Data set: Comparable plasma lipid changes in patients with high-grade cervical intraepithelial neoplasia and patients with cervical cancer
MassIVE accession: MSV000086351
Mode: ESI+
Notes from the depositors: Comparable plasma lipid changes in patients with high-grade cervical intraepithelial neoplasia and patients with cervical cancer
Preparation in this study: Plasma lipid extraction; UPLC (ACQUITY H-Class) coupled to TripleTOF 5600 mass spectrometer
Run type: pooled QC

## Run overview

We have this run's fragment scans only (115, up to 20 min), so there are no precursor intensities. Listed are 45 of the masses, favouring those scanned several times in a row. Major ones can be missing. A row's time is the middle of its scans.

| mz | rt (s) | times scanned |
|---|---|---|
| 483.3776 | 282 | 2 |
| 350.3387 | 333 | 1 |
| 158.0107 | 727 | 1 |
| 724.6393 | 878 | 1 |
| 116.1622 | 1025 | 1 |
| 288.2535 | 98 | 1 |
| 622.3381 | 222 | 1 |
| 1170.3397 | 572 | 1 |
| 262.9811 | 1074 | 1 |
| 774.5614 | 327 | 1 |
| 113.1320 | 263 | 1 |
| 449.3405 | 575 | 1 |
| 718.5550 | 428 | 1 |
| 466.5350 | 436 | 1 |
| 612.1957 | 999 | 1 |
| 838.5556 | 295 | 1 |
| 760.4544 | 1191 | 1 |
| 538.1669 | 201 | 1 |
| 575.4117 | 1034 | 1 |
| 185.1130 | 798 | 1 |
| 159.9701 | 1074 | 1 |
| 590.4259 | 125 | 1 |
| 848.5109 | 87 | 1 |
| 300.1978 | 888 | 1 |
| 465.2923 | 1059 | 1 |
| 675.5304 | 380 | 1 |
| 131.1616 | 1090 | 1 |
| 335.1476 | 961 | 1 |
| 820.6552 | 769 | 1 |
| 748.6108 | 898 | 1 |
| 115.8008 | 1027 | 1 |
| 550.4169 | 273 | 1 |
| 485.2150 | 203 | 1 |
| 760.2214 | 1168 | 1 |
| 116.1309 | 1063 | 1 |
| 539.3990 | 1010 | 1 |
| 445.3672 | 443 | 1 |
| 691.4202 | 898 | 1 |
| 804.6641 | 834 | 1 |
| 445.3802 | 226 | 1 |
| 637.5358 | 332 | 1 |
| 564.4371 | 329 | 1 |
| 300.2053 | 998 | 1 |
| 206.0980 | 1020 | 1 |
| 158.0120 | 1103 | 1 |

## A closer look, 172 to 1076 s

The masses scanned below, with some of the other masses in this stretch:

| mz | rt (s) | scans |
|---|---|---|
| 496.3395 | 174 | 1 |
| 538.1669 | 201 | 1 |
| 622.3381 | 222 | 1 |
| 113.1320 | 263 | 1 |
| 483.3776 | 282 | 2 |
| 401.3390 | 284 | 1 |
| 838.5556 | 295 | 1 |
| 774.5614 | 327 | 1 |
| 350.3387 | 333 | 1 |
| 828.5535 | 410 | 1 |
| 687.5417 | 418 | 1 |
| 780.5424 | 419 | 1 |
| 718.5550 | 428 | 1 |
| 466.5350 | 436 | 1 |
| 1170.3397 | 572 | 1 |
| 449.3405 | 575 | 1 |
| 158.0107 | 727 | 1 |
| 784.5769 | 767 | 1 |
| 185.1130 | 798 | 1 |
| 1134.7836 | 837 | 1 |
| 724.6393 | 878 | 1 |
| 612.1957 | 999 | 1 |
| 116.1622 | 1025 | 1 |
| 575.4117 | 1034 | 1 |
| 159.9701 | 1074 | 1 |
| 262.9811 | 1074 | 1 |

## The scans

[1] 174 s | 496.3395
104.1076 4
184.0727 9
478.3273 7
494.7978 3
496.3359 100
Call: Ion formula probably C24H51NO7P+. (p = 0.90). Class: Glycerophospholipids.
Fragment ions: m/z 496.3359 C24H51NO7P+ precursor; m/z 478.3273 C24H49NO6P+ loss of H2O; m/z 184.0727 C5H15NO4P+; m/z 104.1076 C5H14NO+

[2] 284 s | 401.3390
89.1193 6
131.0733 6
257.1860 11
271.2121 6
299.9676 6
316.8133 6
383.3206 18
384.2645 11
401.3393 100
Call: Ion formula probably C27H45O2+. A better scan would help confirm this.

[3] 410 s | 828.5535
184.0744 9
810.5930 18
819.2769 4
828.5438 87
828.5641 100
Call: Ion formula probably C48H79NO8P+.

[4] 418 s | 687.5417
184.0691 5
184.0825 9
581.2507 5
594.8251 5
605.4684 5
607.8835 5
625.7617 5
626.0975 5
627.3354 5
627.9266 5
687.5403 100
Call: Ion formula probably C38H76N2O6P+.

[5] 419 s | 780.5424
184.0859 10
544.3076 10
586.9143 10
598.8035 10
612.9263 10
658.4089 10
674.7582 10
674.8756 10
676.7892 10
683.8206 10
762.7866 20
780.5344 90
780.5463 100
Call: Ion formula probably C44H77NO8P+. What was isolated is the M+2 isotope of that ion.

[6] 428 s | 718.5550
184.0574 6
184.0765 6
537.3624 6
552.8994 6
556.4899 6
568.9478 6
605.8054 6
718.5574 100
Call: Ion formula probably C39H78N2O7P+. What was isolated is the M+1 isotope of that ion.

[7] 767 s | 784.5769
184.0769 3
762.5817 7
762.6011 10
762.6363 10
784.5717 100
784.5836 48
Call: Ion formula probably C42H84NNaO8P+. This ion alone may not settle the call.

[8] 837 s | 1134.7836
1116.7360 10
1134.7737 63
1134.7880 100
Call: Ion formula probably C60H112NO18+. A better scan would help confirm this. (p = 0.80).
Chance of each structure for C60H111NO18 [M+H]+: CCCCCCCCC=CCCCCCCCCCCCCCC(=O)NC(COC1OC(CO)C(OC2OC(CO)C(OC3OC(CO)C(O)C(O)C3O)C(O)C2O)C(O)C1O)C(O)C=CCCCCCCCCCCCCC, p=26%; iGb3Cer d18:1/24:1, CCCCCCCCC=CCCCCCCCCCCCCCC(=O)NC(COC1OC(CO)C(OC2OC(CO)C(O)C(OC3OC(CO)C(O)C(O)C3O)C2O)C(O)C1O)C(O)C=CCCCCCCCCCCCCC, p=4%; something else, p=70%

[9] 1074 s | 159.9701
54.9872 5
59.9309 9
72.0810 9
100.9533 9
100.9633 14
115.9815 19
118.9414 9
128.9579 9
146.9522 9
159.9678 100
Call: Likely inorganic or metal-containing ion. (p = 0.65)

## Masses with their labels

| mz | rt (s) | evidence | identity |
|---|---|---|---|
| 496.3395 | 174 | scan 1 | tentatively C24H51NO7P+ |
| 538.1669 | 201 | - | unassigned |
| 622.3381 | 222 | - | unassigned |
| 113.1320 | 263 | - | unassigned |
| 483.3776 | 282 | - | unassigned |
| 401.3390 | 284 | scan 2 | tentatively C27H45O2+ |
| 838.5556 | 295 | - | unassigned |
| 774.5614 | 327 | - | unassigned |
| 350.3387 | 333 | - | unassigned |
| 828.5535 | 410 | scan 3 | tentatively C48H79NO8P+ |
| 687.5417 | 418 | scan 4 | tentatively C38H76N2O6P+ |
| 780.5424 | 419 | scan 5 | perhaps an isotope peak of C44H77NO8P+ |
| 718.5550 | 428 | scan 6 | perhaps an isotope peak of C39H78N2O7P+ |
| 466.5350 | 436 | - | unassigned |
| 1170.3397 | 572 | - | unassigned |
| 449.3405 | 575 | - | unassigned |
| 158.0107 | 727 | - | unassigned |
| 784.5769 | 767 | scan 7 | tentatively C42H84NNaO8P+ |
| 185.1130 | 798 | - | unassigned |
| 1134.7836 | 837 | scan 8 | tentatively C60H112NO18+ |
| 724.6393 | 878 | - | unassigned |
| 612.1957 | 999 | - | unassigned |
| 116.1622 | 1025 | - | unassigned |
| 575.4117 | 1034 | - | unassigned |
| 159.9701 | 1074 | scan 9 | probably an inorganic or metal-containing ion |
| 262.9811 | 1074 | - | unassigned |